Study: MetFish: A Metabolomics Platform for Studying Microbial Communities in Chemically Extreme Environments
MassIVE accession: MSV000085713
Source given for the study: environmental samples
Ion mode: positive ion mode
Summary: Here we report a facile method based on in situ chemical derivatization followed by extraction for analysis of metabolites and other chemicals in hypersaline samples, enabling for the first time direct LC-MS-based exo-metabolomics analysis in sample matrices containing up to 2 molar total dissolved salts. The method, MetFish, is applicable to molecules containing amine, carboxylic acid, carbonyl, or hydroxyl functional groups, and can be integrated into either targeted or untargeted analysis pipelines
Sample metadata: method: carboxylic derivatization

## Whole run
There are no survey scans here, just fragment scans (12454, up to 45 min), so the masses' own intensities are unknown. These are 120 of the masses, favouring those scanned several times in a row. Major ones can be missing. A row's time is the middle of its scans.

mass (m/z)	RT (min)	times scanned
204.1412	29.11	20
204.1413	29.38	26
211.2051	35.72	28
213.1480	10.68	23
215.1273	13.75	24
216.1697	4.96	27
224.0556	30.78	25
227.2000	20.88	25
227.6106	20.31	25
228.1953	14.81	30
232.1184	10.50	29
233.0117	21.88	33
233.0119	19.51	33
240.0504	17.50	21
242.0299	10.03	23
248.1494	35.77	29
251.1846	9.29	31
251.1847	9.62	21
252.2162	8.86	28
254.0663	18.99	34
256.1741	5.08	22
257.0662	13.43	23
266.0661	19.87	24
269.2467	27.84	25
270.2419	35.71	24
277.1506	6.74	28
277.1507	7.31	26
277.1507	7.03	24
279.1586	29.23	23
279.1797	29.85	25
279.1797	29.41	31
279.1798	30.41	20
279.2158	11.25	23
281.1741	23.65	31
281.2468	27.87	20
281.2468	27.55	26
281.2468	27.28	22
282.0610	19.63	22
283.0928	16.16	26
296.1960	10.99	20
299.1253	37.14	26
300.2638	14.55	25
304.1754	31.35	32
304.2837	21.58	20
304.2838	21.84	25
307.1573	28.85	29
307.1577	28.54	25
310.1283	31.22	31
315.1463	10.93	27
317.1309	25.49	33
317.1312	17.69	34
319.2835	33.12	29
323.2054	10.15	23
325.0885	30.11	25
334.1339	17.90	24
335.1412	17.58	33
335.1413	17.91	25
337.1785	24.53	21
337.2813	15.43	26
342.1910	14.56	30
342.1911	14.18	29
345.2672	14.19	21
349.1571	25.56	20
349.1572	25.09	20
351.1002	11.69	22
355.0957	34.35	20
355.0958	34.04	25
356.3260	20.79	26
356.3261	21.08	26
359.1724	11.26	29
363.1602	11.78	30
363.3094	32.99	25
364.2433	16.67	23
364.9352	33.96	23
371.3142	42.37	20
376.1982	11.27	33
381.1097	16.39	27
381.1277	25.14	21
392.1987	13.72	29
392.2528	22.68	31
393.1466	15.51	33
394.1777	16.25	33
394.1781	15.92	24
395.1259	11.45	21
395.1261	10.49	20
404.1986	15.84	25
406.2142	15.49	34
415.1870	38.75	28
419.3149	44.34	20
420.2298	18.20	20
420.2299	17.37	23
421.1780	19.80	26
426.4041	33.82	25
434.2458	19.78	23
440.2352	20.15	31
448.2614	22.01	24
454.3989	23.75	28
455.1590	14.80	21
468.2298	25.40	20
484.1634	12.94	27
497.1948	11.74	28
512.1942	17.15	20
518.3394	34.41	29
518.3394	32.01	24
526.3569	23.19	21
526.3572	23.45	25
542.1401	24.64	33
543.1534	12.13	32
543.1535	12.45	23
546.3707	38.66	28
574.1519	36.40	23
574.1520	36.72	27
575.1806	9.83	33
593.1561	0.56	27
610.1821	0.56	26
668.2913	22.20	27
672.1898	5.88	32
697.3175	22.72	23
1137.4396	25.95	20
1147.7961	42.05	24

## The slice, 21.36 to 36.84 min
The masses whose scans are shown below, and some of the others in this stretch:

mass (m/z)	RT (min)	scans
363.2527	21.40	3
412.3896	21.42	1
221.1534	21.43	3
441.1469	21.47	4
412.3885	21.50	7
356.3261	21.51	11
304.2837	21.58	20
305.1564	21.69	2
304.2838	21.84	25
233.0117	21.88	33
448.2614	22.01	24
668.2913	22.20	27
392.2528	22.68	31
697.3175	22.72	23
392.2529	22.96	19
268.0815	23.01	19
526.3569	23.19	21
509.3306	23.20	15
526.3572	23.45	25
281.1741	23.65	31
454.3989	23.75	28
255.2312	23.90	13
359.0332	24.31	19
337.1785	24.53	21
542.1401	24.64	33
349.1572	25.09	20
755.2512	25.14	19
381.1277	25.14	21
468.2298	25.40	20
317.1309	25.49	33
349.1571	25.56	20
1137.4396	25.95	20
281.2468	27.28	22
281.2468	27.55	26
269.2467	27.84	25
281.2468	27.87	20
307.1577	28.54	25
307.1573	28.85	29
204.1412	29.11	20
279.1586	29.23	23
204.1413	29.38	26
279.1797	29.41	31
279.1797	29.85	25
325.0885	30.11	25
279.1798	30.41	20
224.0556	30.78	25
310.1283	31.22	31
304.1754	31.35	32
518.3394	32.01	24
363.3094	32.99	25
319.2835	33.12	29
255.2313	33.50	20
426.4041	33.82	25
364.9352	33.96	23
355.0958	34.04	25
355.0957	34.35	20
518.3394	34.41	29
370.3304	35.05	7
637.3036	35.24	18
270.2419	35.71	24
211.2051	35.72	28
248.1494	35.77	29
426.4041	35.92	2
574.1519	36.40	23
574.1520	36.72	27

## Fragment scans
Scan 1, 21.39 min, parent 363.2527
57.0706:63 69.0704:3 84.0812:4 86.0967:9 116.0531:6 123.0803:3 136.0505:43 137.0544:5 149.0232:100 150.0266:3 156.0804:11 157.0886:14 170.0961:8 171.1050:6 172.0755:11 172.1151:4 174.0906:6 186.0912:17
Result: Tentative composition C22H35O4+. The call may need more than this one scan. Confidence 0.55.
Peaks: 149.0232 C8H5O3+; 57.0706 C4H9+
Structure candidates for C22H34O4 [M+H]+, most likely first: Diisoheptyl phthalate, CC(C)CCCCOC(=O)c1ccccc1C(=O)OCCCCC(C)C: 0.16; Diheptyl phthalate, CCCCCCCOC(=O)c1ccccc1C(=O)OCCCCCCC: 0.08; something else: 0.76

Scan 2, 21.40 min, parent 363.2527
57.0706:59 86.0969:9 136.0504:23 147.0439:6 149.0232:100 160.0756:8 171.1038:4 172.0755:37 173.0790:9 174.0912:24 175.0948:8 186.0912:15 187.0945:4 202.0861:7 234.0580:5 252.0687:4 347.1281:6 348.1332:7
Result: Tentative composition C22H35O4+. The call may need more than this one scan. Confidence 0.59.
Peaks: 149.0232 C8H5O3+; 147.0439 C9H7O2+; 57.0706 C4H9+
Structure candidates for C22H34O4 [M+H]+, most likely first: Diisoheptyl phthalate, CC(C)CCCCOC(=O)c1ccccc1C(=O)OCCCCC(C)C: 0.16; Diheptyl phthalate, CCCCCCCOC(=O)c1ccccc1C(=O)OCCCCCCC: 0.08; something else: 0.76

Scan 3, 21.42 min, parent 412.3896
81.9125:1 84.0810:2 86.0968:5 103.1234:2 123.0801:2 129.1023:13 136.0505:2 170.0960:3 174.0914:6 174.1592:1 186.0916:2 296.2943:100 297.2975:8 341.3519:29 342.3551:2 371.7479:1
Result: Tentative composition C24H50N3O2+.

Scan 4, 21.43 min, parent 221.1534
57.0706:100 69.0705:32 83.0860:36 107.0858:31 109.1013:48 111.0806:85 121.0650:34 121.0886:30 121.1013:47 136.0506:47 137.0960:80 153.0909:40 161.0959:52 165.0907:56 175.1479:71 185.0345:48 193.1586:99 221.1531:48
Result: Possibly a dimer of the ion at 111.0806. Neutral losses: CO to 193.1586, CH2O2 to 175.1479, C4H8 to 165.0907, C5H8 to 153.0909. Low-mass fragments fit 137.0960 C9H13O+, 121.1013 C9H13+, 121.0650 C8H9O+, 111.0806 C7H11O+, 109.1013 C8H13+, 107.0858 C8H11+, 83.0860 C6H11+, 69.0705 C5H9+.

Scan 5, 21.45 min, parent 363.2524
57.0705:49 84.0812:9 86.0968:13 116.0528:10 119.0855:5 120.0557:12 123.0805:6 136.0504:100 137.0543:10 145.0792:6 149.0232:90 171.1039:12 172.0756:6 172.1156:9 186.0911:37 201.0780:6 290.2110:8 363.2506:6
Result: Low-mass fragments fit 136.0504 C6H6N3O+, 123.0805 C8H11O+, 120.0557 C6H6N3+, 119.0855 C9H11+, 86.0968 C5H12N+, 84.0812 C5H10N+.

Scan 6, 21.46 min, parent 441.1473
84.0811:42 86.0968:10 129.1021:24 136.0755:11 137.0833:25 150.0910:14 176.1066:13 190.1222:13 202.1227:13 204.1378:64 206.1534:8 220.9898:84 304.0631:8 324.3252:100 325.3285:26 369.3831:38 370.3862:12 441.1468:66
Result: Low-mass fragments fit 129.1021 C6H13N2O+, 86.0968 C5H12N+, 84.0811 C5H10N+. Possible markers: 84.0811 (lysine or pipecolate immonium).

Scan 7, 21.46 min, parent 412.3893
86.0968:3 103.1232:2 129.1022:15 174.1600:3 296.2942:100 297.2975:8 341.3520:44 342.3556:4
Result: Tentative composition C24H50N3O2+.

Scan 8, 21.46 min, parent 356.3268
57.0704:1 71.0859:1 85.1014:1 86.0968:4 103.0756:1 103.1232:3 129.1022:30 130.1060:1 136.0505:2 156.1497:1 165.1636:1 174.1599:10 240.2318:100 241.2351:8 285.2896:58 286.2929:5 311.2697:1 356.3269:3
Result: Tentative composition C20H42N3O2+.

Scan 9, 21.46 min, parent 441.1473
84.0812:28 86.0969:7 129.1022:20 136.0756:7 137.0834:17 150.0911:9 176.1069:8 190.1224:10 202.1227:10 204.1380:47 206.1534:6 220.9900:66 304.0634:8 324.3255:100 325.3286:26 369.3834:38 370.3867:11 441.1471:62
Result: Low-mass fragments fit 136.0756 C8H10NO+, 129.1022 C6H13N2O+, 86.0969 C5H12N+, 84.0812 C5H10N+. Possible markers: 84.0812 (lysine or pipecolate immonium).

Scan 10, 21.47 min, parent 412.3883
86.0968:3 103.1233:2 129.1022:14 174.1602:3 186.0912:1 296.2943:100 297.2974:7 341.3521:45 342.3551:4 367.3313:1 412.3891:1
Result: Tentative composition C24H50N3O2+.

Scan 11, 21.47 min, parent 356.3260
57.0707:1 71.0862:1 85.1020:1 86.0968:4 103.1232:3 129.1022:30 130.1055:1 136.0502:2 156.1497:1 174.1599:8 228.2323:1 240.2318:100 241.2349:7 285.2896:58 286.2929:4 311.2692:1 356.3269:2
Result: Tentative composition C20H42N3O2+. Confidence 0.52.
Peaks: 356.3269 C20H42N3O2+ (precursor); 240.2318 C15H30NO+ (C5H12N2O lost); 174.1599 C8H20N3O+ (C12H22O lost); 129.1022 C6H13N2O+; 86.0968 C5H12N+

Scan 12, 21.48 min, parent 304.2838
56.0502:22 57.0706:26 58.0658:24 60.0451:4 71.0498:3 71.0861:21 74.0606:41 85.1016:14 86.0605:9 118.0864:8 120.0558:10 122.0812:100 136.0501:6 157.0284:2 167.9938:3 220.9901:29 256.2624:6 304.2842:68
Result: Tentatively N,N-bis(2-hydroxyethyl)tridecan-1-amine oxide, CCCCCCCCCCCCC[N+]([O-])(CCO)CCO or a related isomer (C17H37NO3, [M+H]+). Confidence 0.51.
Peaks: 304.2842 C17H38NO3+ (precursor); 122.0812 C4H12NO3+ (C13H26 lost); 118.0864 C5H12NO2+ (C12H26O lost); 86.0605 C4H8NO+; 85.1016 C6H13+; 74.0606 C3H8NO+; 71.0861 C5H11+; 60.0451 C2H6NO+; 58.0658 C3H8N+; 57.0706 C4H9+; 56.0502 C3H6N+
Structure candidates for C17H37NO3 [M+H]+, most likely first: N,N-bis(2-hydroxyethyl)tridecan-1-amine oxide, CCCCCCCCCCCCC[N+]([O-])(CCO)CCO: 0.38; CCCCCCCCCCCC(C)[N+]([O-])(CCO)CCO (in silico): 0.03; something else: 0.59

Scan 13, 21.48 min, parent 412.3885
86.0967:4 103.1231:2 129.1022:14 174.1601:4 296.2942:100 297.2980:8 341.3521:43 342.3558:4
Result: Tentative composition C24H50N3O2+.

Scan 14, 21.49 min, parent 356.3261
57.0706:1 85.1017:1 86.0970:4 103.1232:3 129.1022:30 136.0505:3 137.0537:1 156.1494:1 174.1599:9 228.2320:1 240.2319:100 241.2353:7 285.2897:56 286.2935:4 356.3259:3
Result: Tentative composition C20H42N3O2+. Confidence 0.52.
Peaks: 356.3259 C20H42N3O2+ (precursor); 240.2319 C15H30NO+ (C5H12N2O lost); 174.1599 C8H20N3O+ (C12H22O lost); 129.1022 C6H13N2O+

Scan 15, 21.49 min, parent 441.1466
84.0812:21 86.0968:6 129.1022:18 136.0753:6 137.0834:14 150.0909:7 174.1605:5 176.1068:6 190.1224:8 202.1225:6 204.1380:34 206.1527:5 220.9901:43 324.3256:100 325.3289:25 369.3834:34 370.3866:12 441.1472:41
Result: Low-mass fragments fit 129.1022 C6H13N2O+, 86.0968 C5H12N+, 84.0812 C5H10N+. Possible markers: 84.0812 (lysine or pipecolate immonium).

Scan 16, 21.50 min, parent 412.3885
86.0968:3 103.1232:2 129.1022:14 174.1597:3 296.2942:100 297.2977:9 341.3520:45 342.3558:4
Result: Tentative composition C24H50N3O2+.

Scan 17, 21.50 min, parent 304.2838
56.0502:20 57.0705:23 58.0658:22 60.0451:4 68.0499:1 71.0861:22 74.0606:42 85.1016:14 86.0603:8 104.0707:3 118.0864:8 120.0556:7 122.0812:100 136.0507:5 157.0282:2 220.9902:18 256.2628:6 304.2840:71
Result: Tentatively N,N-bis(2-hydroxyethyl)tridecan-1-amine oxide, CCCCCCCCCCCCC[N+]([O-])(CCO)CCO or a related isomer (C17H37NO3, [M+H]+). Confidence 0.51.
Peaks: 304.2840 C17H38NO3+ (precursor); 122.0812 C4H12NO3+ (C13H26 lost); 118.0864 C5H12NO2+ (C12H26O lost); 86.0603 C4H8NO+; 85.1016 C6H13+; 74.0606 C3H8NO+; 71.0861 C5H11+; 58.0658 C3H8N+; 57.0705 C4H9+; 56.0502 C3H6N+
Structure candidates for C17H37NO3 [M+H]+, most likely first: N,N-bis(2-hydroxyethyl)tridecan-1-amine oxide, CCCCCCCCCCCCC[N+]([O-])(CCO)CCO: 0.38; CCCCCCCCCCCC(C)[N+]([O-])(CCO)CCO (in silico): 0.03; something else: 0.59

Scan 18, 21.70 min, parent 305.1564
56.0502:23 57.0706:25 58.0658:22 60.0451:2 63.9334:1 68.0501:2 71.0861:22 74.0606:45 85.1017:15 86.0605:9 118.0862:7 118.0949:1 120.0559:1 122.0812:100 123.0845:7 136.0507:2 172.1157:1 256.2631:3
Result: Low-mass fragments fit 122.0812 C4H12NO3+, 118.0862 C5H12NO2+, 86.0605 C4H8NO+, 85.1017 C6H13+, 74.0606 C3H8NO+, 71.0861 C5H11+.

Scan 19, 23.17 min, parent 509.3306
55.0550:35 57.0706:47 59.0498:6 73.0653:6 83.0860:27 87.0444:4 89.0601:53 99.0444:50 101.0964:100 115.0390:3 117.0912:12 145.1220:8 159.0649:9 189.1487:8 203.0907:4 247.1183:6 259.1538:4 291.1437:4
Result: Tentatively bis[2-[2-(2-butoxyethoxy)ethoxy]ethyl] pentanedioate, CCCCOCCOCCOCCOC(=O)CCCC(=O)OCCOCCOCCOCCCC or a related isomer (C25H48O10, [M+H]+). Confidence 0.52.
Peaks: 247.1183 C11H19O6+; 189.1487 C10H21O3+; 159.0649 C7H11O4+; 145.1220 C8H17O2+; 117.0912 C6H13O2+; 101.0964 C6H13O+; 99.0444 C5H7O2+; 89.0601 C4H9O2+; 83.0860 C6H11+; 73.0653 C4H9O+; 59.0498 C3H7O+; 57.0706 C4H9+; 55.0550 C4H7+
Structure candidates for C25H48O10 [M+H]+, most likely first: bis[2-[2-(2-butoxyethoxy)ethoxy]ethyl] pentanedioate, CCCCOCCOCCOCCOC(=O)CCCC(=O)OCCOCCOCCOCCCC: 0.38; CCCCOCCOCCOCCOC(=O)CC(C)C(=O)OCCOCCOCCOCCCC (in silico): 0.03; something else: 0.59

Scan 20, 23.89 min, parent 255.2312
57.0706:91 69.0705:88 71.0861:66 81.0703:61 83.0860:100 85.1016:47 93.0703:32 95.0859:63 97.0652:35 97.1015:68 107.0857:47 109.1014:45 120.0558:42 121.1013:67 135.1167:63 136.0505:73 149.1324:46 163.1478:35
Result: Low-mass fragments fit 109.1014 C8H13+, 97.1015 C7H13+, 97.0652 C6H9O+, 95.0859 C7H11+, 85.1016 C6H13+, 83.0860 C6H11+, 81.0703 C6H9+, 71.0861 C5H11+, 69.0705 C5H9+.

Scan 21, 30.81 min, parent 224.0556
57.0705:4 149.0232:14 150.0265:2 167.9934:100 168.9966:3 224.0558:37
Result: Ion C11H14NS2+, likely [M+H]+ of C11H13NS2; structure open. Confidence 0.83.
Peaks: 224.0558 C11H14NS2+ (precursor); 167.9934 C7H6NS2+ (C4H8 lost); 57.0705 C4H9+ (C7H5NS2 lost)
Structure candidates for C11H13NS2 [M+H]+, most likely first: Butylcaptax, CCCCSc1nc2ccccc2s1: 0.19; 2-tert-butylsulfanyl-1,3-benzothiazole, CC(C)(C)Sc1nc2ccccc2s1: 0.07; 2-(2-methylpropylsulfanyl)-1,3-benzothiazole, CC(C)CSc1nc2ccccc2s1: 0.06; something else: 0.68

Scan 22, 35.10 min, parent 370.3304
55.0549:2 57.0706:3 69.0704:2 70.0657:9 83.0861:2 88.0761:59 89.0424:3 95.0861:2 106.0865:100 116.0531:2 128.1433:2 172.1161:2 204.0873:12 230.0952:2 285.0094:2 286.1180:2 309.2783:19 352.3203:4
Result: Probably FA 18:1 amide of diethanolamine, C22H43NO3, as [M+H]+. Confidence 0.90.
Peaks: 106.0865 C4H12NO2+; 88.0761 C4H10NO+; 70.0657 C4H8N+

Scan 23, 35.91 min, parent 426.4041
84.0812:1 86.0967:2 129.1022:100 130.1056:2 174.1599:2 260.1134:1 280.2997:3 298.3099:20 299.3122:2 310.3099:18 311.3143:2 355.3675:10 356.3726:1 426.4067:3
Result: Ranked ion formulas (unconfirmed): C25H52N3O2+ 0.09. Low-mass fragments fit 129.1022 C6H13N2O+.

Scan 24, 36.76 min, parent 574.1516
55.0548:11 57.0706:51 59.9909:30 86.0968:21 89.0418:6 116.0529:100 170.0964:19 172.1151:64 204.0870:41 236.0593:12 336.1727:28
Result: Low-mass fragments fit 170.0964 C12H12N+, 86.0968 C5H12N+, 55.0548 C4H7+. Possible markers: 86.0968 (leucine or isoleucine immonium).

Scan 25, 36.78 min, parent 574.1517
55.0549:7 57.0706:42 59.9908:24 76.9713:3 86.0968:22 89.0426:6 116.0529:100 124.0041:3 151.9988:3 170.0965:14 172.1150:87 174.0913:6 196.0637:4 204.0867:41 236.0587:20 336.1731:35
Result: Low-mass fragments fit 174.0913 C11H12NO+, 170.0965 C12H12N+, 86.0968 C5H12N+. Possible markers: 86.0968 (leucine or isoleucine immonium).

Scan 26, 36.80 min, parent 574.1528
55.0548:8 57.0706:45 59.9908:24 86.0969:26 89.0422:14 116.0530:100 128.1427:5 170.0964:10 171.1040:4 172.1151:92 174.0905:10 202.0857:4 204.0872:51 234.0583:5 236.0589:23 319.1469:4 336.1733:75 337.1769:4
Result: Low-mass fragments fit 170.0964 C12H12N+, 86.0969 C5H12N+, 55.0548 C4H7+. Possible markers: 86.0969 (leucine or isoleucine immonium).

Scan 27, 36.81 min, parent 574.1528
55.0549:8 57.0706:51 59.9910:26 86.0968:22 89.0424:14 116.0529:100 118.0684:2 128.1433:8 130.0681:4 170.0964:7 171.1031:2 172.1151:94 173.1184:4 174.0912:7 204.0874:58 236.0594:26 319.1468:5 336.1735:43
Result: Low-mass fragments fit 170.0964 C12H12N+, 128.1433 C8H18N+, 86.0968 C5H12N+. Possible markers: 86.0968 (leucine or isoleucine immonium).

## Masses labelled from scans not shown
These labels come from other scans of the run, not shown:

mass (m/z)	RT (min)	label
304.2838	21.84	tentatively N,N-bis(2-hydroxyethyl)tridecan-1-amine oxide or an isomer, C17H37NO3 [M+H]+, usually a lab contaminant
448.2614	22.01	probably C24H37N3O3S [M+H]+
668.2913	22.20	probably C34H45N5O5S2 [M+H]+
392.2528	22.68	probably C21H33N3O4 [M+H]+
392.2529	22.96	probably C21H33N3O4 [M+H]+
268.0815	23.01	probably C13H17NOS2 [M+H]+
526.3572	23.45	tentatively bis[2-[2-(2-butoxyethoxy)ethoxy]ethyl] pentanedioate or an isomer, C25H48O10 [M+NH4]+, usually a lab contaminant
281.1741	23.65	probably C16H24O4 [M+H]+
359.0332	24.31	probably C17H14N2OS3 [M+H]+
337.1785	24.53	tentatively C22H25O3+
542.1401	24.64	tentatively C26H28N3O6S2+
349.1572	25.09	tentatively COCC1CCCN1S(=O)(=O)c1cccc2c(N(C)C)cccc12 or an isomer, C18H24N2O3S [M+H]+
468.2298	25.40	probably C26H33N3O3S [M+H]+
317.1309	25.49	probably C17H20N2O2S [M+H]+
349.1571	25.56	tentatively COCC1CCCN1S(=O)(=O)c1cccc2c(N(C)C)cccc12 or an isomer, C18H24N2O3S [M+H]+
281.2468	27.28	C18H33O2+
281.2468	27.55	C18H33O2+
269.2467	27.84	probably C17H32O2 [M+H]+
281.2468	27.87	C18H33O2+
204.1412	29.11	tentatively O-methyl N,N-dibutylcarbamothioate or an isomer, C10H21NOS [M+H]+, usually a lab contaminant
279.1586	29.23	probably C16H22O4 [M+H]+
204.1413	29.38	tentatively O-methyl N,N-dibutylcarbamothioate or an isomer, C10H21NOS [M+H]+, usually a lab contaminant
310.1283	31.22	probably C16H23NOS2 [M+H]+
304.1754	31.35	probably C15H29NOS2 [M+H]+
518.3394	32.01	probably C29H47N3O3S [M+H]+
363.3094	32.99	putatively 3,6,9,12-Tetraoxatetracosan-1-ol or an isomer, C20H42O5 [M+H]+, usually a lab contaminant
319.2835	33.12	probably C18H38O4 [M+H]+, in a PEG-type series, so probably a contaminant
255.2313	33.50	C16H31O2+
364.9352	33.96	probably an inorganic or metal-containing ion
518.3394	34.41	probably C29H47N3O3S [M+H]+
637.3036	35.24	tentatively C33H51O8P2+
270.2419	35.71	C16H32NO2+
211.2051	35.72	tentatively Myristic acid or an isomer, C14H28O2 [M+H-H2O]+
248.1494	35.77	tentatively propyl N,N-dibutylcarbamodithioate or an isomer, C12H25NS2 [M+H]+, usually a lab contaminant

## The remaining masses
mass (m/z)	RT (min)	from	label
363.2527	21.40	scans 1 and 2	tentatively C22H35O4+
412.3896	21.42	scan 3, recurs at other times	tentatively C24H50N3O2+ (perhaps background, or a peak's tail)
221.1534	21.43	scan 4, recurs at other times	unknown (perhaps background, or a peak's tail)
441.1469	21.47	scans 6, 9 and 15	unknown
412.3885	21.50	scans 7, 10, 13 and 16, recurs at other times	tentatively C24H50N3O2+ (perhaps background, or a peak's tail)
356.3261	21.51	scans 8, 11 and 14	tentatively C20H42N3O2+
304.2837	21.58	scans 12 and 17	tentatively N,N-bis(2-hydroxyethyl)tridecan-1-amine oxide or an isomer, C17H37NO3 [M+H]+, usually a lab contaminant
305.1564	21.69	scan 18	unknown
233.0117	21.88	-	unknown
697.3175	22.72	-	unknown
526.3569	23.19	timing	probably [M+NH4]+ of the molecule that gives 509.3306 (C25H48O10), usually a lab contaminant
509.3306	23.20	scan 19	tentatively bis[2-[2-(2-butoxyethoxy)ethoxy]ethyl] pentanedioate or an isomer, C25H48O10 [M+H]+, usually a lab contaminant
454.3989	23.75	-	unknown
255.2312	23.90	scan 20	unknown
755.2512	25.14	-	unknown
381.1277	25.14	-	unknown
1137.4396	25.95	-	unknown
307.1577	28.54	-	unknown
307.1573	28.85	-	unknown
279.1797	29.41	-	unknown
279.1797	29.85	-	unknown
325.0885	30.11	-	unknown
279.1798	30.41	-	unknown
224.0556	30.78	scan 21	probably C11H13NS2 [M+H]+
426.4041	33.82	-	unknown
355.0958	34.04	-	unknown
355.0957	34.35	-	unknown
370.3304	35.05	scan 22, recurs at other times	likely FA 18:1 amide of diethanolamine, C22H43NO3 [M+H]+, usually a lab contaminant (perhaps background, or a peak's tail)
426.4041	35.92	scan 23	unknown
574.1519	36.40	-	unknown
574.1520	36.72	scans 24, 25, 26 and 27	unknown

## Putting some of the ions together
- At 23.20 min, 2 masses probably come from one molecule, tentatively bis[2-[2-(2-butoxyethoxy)ethoxy]ethyl] pentanedioate or an isomer (C25H48O10), usually a lab contaminant: 509.3306 [M+H]+ and 526.3569 [M+NH4]+.